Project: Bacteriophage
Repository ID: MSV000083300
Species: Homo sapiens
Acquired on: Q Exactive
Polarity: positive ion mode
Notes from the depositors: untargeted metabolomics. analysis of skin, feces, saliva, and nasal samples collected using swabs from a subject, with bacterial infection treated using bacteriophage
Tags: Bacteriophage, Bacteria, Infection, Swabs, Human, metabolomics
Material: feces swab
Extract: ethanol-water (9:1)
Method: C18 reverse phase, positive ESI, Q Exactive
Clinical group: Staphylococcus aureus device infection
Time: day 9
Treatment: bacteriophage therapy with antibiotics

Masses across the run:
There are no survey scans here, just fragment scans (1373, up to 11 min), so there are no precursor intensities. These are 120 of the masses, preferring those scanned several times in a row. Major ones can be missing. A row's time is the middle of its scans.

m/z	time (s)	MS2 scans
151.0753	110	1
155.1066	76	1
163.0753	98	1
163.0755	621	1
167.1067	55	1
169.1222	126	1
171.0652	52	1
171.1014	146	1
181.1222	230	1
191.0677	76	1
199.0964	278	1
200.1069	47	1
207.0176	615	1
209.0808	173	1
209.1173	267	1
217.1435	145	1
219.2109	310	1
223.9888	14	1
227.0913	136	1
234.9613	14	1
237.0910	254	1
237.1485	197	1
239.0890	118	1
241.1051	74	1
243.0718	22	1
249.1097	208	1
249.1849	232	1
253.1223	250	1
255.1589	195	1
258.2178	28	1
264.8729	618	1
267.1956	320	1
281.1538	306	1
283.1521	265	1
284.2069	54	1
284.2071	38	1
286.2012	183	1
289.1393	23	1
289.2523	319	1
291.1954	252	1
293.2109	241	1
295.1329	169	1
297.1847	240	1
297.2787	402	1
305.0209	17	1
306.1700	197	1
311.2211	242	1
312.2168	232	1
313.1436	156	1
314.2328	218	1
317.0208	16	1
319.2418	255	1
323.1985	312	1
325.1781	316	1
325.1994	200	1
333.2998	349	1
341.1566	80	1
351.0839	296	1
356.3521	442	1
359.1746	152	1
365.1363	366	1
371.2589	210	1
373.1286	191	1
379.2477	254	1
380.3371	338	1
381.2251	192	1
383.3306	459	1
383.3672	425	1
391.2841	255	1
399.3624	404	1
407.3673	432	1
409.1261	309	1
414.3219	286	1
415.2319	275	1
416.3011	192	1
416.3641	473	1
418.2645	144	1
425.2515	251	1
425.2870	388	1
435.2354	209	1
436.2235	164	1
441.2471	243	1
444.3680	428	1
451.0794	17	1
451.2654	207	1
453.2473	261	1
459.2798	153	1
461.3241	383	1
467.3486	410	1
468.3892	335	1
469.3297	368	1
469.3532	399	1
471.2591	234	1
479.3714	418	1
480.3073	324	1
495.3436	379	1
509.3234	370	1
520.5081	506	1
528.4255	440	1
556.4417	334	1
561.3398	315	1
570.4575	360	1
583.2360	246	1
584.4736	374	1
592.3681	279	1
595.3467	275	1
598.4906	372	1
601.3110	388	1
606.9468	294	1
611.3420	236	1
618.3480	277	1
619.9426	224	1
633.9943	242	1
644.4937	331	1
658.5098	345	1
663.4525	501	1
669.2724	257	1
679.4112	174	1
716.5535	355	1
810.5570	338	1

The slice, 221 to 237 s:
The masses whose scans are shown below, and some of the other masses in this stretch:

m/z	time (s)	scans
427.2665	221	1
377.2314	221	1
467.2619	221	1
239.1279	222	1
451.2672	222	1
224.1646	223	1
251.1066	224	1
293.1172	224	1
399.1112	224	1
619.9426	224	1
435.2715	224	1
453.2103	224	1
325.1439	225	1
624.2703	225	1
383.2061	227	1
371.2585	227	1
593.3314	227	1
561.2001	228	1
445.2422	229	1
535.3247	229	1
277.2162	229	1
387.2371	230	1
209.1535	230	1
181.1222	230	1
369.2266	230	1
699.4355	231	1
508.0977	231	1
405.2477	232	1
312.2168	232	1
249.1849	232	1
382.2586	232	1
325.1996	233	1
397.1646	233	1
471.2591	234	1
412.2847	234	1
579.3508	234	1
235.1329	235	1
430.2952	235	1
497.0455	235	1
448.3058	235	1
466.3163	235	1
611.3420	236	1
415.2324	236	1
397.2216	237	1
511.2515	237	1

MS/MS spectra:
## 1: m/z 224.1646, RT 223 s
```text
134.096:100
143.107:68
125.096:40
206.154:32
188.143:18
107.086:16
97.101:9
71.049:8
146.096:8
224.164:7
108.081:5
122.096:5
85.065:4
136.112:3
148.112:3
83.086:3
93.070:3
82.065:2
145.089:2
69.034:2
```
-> The ion is C13H22NO2+.
Annotated peaks: 71.049 = C4H7O+ | 85.065 = C5H9O+ | 97.101 = C7H13+ | 107.086 = C8H11+ | 108.081 = C7H10N+ | 122.096 = C8H12N+ | 125.096 = C8H13O+ (loss of C5H9NO) | 134.096 = C9H12N+ (loss of C4H10O2) | 143.107 = C8H15O2+ (loss of C5H7N) | 146.096 = C10H12N+ | 188.143 = C13H18N+ (loss of 2 H2O) | 206.154 = C13H20NO+ (loss of H2O) | 224.164 = C13H22NO2+ precursor

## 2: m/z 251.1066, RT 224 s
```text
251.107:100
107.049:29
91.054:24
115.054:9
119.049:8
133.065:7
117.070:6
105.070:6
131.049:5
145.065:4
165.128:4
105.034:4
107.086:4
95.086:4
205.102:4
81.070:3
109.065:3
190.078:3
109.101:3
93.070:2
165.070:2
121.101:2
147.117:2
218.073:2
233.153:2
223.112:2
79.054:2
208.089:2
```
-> The ion is C17H15O2+.
Annotated peaks: 79.054 = C6H7+ | 81.070 = C6H9+ | 91.054 = C7H7+ | 93.070 = C7H9+ | 105.034 = C7H5O+ | 105.070 = C8H9+ | 107.049 = C7H7O+ | 109.065 = C7H9O+ | 115.054 = C9H7+ | 117.070 = C9H9+ | 119.049 = C8H7O+ | 131.049 = C9H7O+ | 133.065 = C9H9O+ | 145.065 = C10H9O+ | 165.070 = C13H9+ (loss of C4H6O2) | 205.102 = C16H13+ (loss of CH2O2) | 223.112 = C16H15O+ (loss of CO) | 251.107 = C17H15O2+ precursor

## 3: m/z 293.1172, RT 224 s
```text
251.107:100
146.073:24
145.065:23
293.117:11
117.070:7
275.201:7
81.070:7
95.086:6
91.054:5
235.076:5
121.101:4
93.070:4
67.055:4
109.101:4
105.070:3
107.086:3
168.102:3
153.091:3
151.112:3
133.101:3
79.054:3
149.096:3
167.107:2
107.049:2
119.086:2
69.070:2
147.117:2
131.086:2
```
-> The ion is C19H17O3+.
Annotated peaks: 81.070 = C6H9+ | 91.054 = C7H7+ | 93.070 = C7H9+ | 95.086 = C7H11+ | 117.070 = C9H9+ | 145.065 = C10H9O+ | 146.073 = C10H10O+• | 235.076 = C16H11O2+ (loss of C3H6O) | 251.107 = C17H15O2+ (loss of C2H2O) | 293.117 = C19H17O3+ precursor

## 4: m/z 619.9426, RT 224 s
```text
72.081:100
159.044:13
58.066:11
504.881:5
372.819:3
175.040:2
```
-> By mass alone: 72.081 C4H10N+, 58.066 C3H8N+.

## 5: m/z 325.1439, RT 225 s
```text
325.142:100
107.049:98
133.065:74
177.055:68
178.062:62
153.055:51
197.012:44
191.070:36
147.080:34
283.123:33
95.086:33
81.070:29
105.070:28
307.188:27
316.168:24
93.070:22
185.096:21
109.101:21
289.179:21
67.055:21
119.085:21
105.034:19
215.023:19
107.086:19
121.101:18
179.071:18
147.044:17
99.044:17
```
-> Best ion formula, uncertain: C20H21O4+.
Annotated peaks: 67.055 = C5H7+ | 81.070 = C6H9+ | 93.070 = C7H9+ | 95.086 = C7H11+ | 99.044 = C5H7O2+ | 105.034 = C7H5O+ | 105.070 = C8H9+ | 107.049 = C7H7O+ | 107.086 = C8H11+ | 109.101 = C8H13+ | 119.085 = C9H11+ | 121.101 = C9H13+ | 133.065 = C9H9O+ | 147.044 = C9H7O2+ | 147.080 = C10H11O+ | 153.055 = C8H9O3+ | 177.055 = C10H9O3+ | 178.062 = C10H10O3+• | 179.071 = C10H11O3+ | 185.096 = C13H13O+ | 191.070 = C11H11O3+ | 325.142 = C20H21O4+ precursor

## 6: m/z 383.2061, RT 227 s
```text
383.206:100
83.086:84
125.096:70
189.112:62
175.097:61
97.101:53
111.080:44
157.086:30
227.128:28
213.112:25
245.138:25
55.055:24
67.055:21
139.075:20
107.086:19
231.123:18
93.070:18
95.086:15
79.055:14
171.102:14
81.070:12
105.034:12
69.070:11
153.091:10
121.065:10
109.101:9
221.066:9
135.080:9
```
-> Best ion formula, uncertain: C20H31O7+. Another ion of the same compound would help confirm this.
Annotated peaks: 55.055 = C4H7+ | 67.055 = C5H7+ | 69.070 = C5H9+ | 79.055 = C6H7+ | 81.070 = C6H9+ | 83.086 = C6H11+ | 93.070 = C7H9+ | 95.086 = C7H11+ | 97.101 = C7H13+ | 105.034 = C7H5O+ | 107.086 = C8H11+ | 109.101 = C8H13+ | 111.080 = C7H11O+ | 121.065 = C8H9O+ | 125.096 = C8H13O+ | 135.080 = C9H11O+ | 139.075 = C8H11O2+ | 153.091 = C9H13O2+ | 157.086 = C8H13O3+ | 171.102 = C9H15O3+ | 175.097 = C8H15O4+ | 189.112 = C9H17O4+ | 213.112 = C11H17O4+ | 221.066 = C8H13O7+ | 227.128 = C12H19O4+ | 231.123 = C11H19O5+ | 245.138 = C12H21O5+ | 383.206 = C20H31O7+ precursor

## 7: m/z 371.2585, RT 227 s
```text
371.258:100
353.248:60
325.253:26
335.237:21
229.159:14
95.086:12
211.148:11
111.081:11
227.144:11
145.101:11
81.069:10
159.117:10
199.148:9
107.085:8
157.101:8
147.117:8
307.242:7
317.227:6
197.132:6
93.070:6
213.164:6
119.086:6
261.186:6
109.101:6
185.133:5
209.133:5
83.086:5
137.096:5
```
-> The ion is C24H35O3+.
Annotated peaks: 81.069 = C6H9+ | 83.086 = C6H11+ | 93.070 = C7H9+ | 95.086 = C7H11+ | 107.085 = C8H11+ | 109.101 = C8H13+ | 111.081 = C7H11O+ | 119.086 = C9H11+ | 137.096 = C9H13O+ | 145.101 = C11H13+ | 147.117 = C11H15+ | 157.101 = C12H13+ | 159.117 = C12H15+ | 185.133 = C14H17+ | 197.132 = C15H17+ | 199.148 = C15H19+ | 209.133 = C16H17+ | 211.148 = C16H19+ | 213.164 = C16H21+ | 227.144 = C16H19O+ | 229.159 = C16H21O+ | 261.186 = C17H25O2+ | 307.242 = C23H31+ (loss of CH2O2 + H2O) | 317.227 = C24H29+ (loss of 3 H2O) | 325.253 = C23H33O+ (loss of CH2O2) | 335.237 = C24H31O+ (loss of 2 H2O) | 353.248 = C24H33O2+ (loss of H2O) | 371.258 = C24H35O3+ precursor

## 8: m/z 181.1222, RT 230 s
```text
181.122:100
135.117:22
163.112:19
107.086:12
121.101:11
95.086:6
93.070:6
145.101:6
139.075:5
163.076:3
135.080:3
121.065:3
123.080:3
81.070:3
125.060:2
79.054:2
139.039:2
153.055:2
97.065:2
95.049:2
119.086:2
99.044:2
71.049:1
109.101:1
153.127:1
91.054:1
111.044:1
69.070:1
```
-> C11H16O2, seen as [M+H]+. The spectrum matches Dihydroactinidiolide, CC1(C)CCCC2(C)OC(=O)C=C12 (MSI level 2). (Organoheterocyclic compounds > Benzofurans).
Annotated peaks: 69.070 = C5H9+ | 79.054 = C6H7+ | 81.070 = C6H9+ | 91.054 = C7H7+ (loss of C4H10O2) | 93.070 = C7H9+ (loss of C4H8O2) | 95.086 = C7H11+ (loss of C4H6O2) | 97.065 = C6H9O+ (loss of C5H8O) | 107.086 = C8H11+ (loss of C3H6O2) | 109.101 = C8H13+ (loss of C3H4O2) | 111.044 = C6H7O2+ (loss of C5H10) | 119.086 = C9H11+ (loss of C2H6O2) | 121.065 = C8H9O+ (loss of C3H8O) | 121.101 = C9H13+ (loss of C2H4O2) | 123.080 = C8H11O+ (loss of C3H6O) | 125.060 = C7H9O2+ (loss of C4H8) | 135.117 = C10H15+ (loss of CH2O2) | 139.075 = C8H11O2+ (loss of C3H6) | 145.101 = C11H13+ (loss of 2 H2O) | 153.127 = C10H17O+ (loss of CO) | 163.112 = C11H15O+ (loss of H2O) | 181.122 = C11H17O2+ precursor

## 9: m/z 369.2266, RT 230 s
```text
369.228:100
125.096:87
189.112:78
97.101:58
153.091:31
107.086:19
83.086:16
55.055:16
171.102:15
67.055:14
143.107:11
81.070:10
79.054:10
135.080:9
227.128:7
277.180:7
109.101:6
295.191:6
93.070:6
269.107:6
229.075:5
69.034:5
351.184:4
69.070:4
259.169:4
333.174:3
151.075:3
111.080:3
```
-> The ion is C20H33O6+.
Annotated peaks: 55.055 = C4H7+ | 67.055 = C5H7+ | 69.034 = C4H5O+ | 69.070 = C5H9+ | 79.054 = C6H7+ | 81.070 = C6H9+ | 83.086 = C6H11+ | 93.070 = C7H9+ | 97.101 = C7H13+ | 107.086 = C8H11+ | 109.101 = C8H13+ | 125.096 = C8H13O+ | 135.080 = C9H11O+ | 143.107 = C8H15O2+ | 153.091 = C9H13O2+ | 171.102 = C9H15O3+ | 189.112 = C9H17O4+ | 227.128 = C12H19O4+ | 259.169 = C17H23O2+ | 277.180 = C17H25O3+ (loss of C3H8O3) | 295.191 = C17H27O4+ (loss of C3H6O2) | 369.228 = C20H33O6+ precursor

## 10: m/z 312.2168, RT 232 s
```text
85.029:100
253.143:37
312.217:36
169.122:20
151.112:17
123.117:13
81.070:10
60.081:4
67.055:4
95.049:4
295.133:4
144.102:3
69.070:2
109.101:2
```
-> Fragments are those of a acylcarnitine. Mass fits CAR 10:2, C17H29NO4, as [M+H]+. The chain is known only by its carbons and double bonds.
Annotated peaks: 60.081 = C3H10N+ | 81.070 = C6H9+ | 85.029 = C4H5O2+ | 123.117 = C9H15+ | 151.112 = C10H15O+ | 169.122 = C10H17O2+ | 253.143 = C14H21O4+ (loss of C3H9N) | 312.217 = C17H30NO4+ precursor

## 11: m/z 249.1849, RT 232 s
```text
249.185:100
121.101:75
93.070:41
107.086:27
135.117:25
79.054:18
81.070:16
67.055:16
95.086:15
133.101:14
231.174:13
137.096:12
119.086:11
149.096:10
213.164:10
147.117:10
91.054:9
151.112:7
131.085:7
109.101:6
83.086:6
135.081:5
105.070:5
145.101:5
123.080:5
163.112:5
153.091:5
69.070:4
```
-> The ion is C16H25O2+.
Annotated peaks: 67.055 = C5H7+ | 69.070 = C5H9+ | 79.054 = C6H7+ | 81.070 = C6H9+ | 83.086 = C6H11+ | 91.054 = C7H7+ | 93.070 = C7H9+ | 95.086 = C7H11+ | 105.070 = C8H9+ | 107.086 = C8H11+ | 109.101 = C8H13+ | 119.086 = C9H11+ | 121.101 = C9H13+ | 123.080 = C8H11O+ | 131.085 = C10H11+ | 133.101 = C10H13+ | 135.081 = C9H11O+ | 135.117 = C10H15+ | 137.096 = C9H13O+ | 145.101 = C11H13+ | 147.117 = C11H15+ | 149.096 = C10H13O+ | 151.112 = C10H15O+ (loss of C6H10O) | 153.091 = C9H13O2+ (loss of C7H12) | 163.112 = C11H15O+ (loss of C5H10O) | 213.164 = C16H21+ (loss of 2 H2O) | 231.174 = C16H23O+ (loss of H2O) | 249.185 = C16H25O2+ precursor

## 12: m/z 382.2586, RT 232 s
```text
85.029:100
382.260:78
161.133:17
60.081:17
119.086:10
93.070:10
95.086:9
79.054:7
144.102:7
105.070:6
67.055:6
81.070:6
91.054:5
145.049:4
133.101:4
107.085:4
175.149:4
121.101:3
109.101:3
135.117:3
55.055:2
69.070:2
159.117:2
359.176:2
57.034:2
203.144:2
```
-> CAR 14:3;O, C21H35NO5, [M+H]+; acylcarnitine by its class-specific fragments.
Annotated peaks: 60.081 = C3H10N+ | 67.055 = C5H7+ | 79.054 = C6H7+ | 81.070 = C6H9+ | 85.029 = C4H5O2+ | 91.054 = C7H7+ | 93.070 = C7H9+ | 95.086 = C7H11+ | 105.070 = C8H9+ | 107.085 = C8H11+ | 119.086 = C9H11+ | 133.101 = C10H13+ | 144.102 = C7H14NO2+ | 145.049 = C6H9O4+ | 161.133 = C12H17+ | 382.260 = C21H36NO5+ precursor

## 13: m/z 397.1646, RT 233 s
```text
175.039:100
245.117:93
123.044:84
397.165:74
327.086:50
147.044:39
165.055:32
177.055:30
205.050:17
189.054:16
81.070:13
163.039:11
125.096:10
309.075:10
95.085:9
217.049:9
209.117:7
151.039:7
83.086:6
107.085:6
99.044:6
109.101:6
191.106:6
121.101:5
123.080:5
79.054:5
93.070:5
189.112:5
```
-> Best ion formula, uncertain: C23H25O6+.
Annotated peaks: 79.054 = C6H7+ | 81.070 = C6H9+ | 83.086 = C6H11+ | 93.070 = C7H9+ | 95.085 = C7H11+ | 99.044 = C5H7O2+ | 107.085 = C8H11+ | 109.101 = C8H13+ | 121.101 = C9H13+ | 123.044 = C7H7O2+ | 123.080 = C8H11O+ | 125.096 = C8H13O+ | 147.044 = C9H7O2+ | 151.039 = C8H7O3+ | 163.039 = C9H7O3+ | 165.055 = C9H9O3+ | 175.039 = C10H7O3+ | 177.055 = C10H9O3+ | 189.054 = C11H9O3+ | 189.112 = C9H17O4+ | 191.106 = C12H15O2+ | 205.050 = C11H9O4+ | 209.117 = C12H17O3+ | 217.049 = C12H9O4+ | 245.117 = C15H17O3+ | 309.075 = C18H13O5+ (loss of C5H12O) | 327.086 = C18H15O6+ (loss of C5H10) | 397.165 = C23H25O6+ precursor

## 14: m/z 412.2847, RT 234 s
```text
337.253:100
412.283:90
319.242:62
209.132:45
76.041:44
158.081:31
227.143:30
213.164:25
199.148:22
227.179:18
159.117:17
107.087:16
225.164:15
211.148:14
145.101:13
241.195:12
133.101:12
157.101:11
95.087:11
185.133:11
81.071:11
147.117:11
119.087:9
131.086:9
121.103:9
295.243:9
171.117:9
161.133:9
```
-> C26H38NO3+; most likely C26H41NO5 as [M+H-2H2O]+. No structure assigned. Class: Steroids and steroid derivatives.
Annotated peaks: 131.086 = C10H11+ | 133.101 = C10H13+ | 145.101 = C11H13+ | 147.117 = C11H15+ | 157.101 = C12H13+ | 158.081 = C7H12NO3+ | 159.117 = C12H15+ | 161.133 = C12H17+ | 171.117 = C13H15+ | 185.133 = C14H17+ | 199.148 = C15H19+ | 209.132 = C16H17+ | 211.148 = C16H19+ | 213.164 = C16H21+ | 225.164 = C17H21+ | 227.143 = C16H19O+ | 227.179 = C17H23+ | 241.195 = C18H25+ | 295.243 = C22H31+ | 319.242 = C24H31+ (loss of C2H7NO3) | 337.253 = C24H33O+ (loss of C2H5NO2) | 412.283 = C26H38NO3+ precursor

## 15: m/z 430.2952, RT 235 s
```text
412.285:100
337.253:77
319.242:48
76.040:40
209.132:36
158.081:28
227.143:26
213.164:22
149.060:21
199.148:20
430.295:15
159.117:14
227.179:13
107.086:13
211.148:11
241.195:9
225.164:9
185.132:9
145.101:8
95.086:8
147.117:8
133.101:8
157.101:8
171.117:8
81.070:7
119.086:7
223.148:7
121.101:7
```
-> Appears at about the same time as scan 14, and together they fit one molecule, C26H41NO5, as [M+H-2H2O]+ there and [M+H-H2O]+ here. That would make the ion C26H40NO4+.
Annotated peaks: 76.040 = C2H6NO2+ | 81.070 = C6H9+ | 95.086 = C7H11+ | 107.086 = C8H11+ | 119.086 = C9H11+ | 121.101 = C9H13+ | 133.101 = C10H13+ | 145.101 = C11H13+ | 147.117 = C11H15+ | 149.060 = C9H9O2+ | 157.101 = C12H13+ | 158.081 = C7H12NO3+ | 159.117 = C12H15+ | 171.117 = C13H15+ | 185.132 = C14H17+ | 199.148 = C15H19+ | 209.132 = C16H17+ | 211.148 = C16H19+ | 213.164 = C16H21+ | 223.148 = C17H19+ | 225.164 = C17H21+ | 227.143 = C16H19O+ | 227.179 = C17H23+ | 241.195 = C18H25+ | 319.242 = C24H31+ | 337.253 = C24H33O+ (loss of C2H7NO3) | 412.285 = C26H38NO3+ (loss of H2O) | 430.295 = C26H40NO4+ precursor

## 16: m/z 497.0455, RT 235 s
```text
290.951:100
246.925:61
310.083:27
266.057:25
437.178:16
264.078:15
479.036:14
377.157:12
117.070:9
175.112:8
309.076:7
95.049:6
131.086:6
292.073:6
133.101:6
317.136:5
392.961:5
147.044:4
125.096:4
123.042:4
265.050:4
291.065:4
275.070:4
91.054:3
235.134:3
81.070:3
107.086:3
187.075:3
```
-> Precursor loses H2O to 479.036. By mass alone: 133.101 C10H13+, 131.086 C10H11+, 117.070 C9H9+, 95.049 C6H7O+.

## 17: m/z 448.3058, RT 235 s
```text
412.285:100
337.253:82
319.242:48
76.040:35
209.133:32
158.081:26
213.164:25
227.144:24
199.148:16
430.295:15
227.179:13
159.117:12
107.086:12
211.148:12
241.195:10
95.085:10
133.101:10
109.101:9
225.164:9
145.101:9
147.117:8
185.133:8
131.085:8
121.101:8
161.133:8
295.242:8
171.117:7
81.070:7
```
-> Appears at about the same time as scan 14, and the two masses fit one molecule, C26H41NO5, as [M+H-2H2O]+ there and [M+H]+ here. From this scan alone: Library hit: glycocholic acid; C26H43NO6; [M+H-H2O]+; CC(CCC(=O)NCC(=O)O)C1CCC2C3C(O)CC4CC(O)CCC4(C)C3CC(O)C12C. A positional isomer or stereoisomer could give the same spectrum. Class: Steroids and steroid derivatives.
Annotated peaks: 76.040 = C2H6NO2+ | 81.070 = C6H9+ | 95.085 = C7H11+ | 107.086 = C8H11+ | 109.101 = C8H13+ | 121.101 = C9H13+ | 131.085 = C10H11+ | 133.101 = C10H13+ | 145.101 = C11H13+ | 147.117 = C11H15+ | 158.081 = C7H12NO3+ | 159.117 = C12H15+ | 161.133 = C12H17+ | 171.117 = C13H15+ | 185.133 = C14H17+ | 199.148 = C15H19+ | 209.133 = C16H17+ | 211.148 = C16H19+ | 213.164 = C16H21+ | 225.164 = C17H21+ | 227.144 = C16H19O+ | 227.179 = C17H23+ | 241.195 = C18H25+ | 295.242 = C22H31+ | 319.242 = C24H31+ | 337.253 = C24H33O+ | 412.285 = C26H38NO3+ (loss of 2 H2O) | 430.295 = C26H40NO4+ (loss of H2O)

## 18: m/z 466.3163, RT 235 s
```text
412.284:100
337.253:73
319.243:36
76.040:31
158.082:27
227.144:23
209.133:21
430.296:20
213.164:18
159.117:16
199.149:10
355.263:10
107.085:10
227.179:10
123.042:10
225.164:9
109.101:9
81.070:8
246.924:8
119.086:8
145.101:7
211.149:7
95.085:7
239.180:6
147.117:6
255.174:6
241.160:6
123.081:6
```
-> Appears at about the same time as scan 17, and the two masses fit one molecule, C26H43NO6, as [M+H-H2O]+ there and [M+H]+ here. glycocholic acid, C26H43NO6, [M+H]+, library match (level 2). SMILES CC(CCC(=O)NCC(=O)O)C1CCC2C3C(O)CC4CC(O)CCC4(C)C3CC(O)C12C. Belongs to Lipids and lipid-like molecules / Steroids and steroid derivatives.
Annotated peaks: 76.040 = C2H6NO2+ | 81.070 = C6H9+ | 95.085 = C7H11+ | 107.085 = C8H11+ | 109.101 = C8H13+ | 119.086 = C9H11+ | 145.101 = C11H13+ | 147.117 = C11H15+ | 158.082 = C7H12NO3+ | 159.117 = C12H15+ | 199.149 = C15H19+ | 209.133 = C16H17+ | 211.149 = C16H19+ | 213.164 = C16H21+ | 225.164 = C17H21+ | 227.179 = C17H23+ | 239.180 = C18H23+ | 255.174 = C18H23O+ | 319.243 = C24H31+ | 337.253 = C24H33O+ | 355.263 = C24H35O2+ | 412.284 = C26H38NO3+ (loss of 3 H2O) | 430.296 = C26H40NO4+ (loss of 2 H2O)

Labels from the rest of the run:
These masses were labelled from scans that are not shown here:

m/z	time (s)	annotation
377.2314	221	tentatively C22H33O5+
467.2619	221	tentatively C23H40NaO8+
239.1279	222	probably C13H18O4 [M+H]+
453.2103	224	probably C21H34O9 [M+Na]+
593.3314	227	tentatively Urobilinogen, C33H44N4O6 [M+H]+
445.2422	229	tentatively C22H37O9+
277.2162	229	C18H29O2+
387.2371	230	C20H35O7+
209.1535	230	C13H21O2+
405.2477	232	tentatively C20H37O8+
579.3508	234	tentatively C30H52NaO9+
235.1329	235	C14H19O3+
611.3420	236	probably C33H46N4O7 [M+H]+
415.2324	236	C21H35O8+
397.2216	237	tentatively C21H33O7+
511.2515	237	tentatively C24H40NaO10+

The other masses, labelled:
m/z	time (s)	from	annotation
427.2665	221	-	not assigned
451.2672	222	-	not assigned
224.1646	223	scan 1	C13H22NO2+
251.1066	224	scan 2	C17H15O2+
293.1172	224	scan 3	C19H17O3+
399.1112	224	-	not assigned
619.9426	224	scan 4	not assigned
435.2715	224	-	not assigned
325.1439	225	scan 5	tentatively C20H21O4+
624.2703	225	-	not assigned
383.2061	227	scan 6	tentatively C20H31O7+
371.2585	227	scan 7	C24H35O3+
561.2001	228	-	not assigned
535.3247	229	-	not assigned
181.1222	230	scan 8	putatively Dihydroactinidiolide, C11H16O2 [M+H]+
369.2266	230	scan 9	C20H33O6+
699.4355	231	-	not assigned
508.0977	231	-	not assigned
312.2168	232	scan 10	CAR 10:2, C17H29NO4 [M+H]+
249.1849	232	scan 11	C16H25O2+
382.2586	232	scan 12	CAR 14:3;O, C21H35NO5 [M+H]+
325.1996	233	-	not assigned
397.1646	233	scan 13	tentatively C23H25O6+
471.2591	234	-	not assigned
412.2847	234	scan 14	probably C26H41NO5 [M+H-2H2O]+
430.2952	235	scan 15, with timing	probably [M+H-2H2O]+ of the molecule that gives 466.3163 (putatively glycocholic acid)
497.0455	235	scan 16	not assigned
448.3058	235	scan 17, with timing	probably [M+H-H2O]+ of the molecule that gives 466.3163 (putatively glycocholic acid)
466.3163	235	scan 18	putatively glycocholic acid, C26H43NO6 [M+H]+

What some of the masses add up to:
- At 235 s, 3 masses probably come from one molecule, putatively glycocholic acid (C26H43NO6): 466.3163 [M+H]+, 448.3058 [M+H-H2O]+ and 430.2952 [M+H-2H2O]+.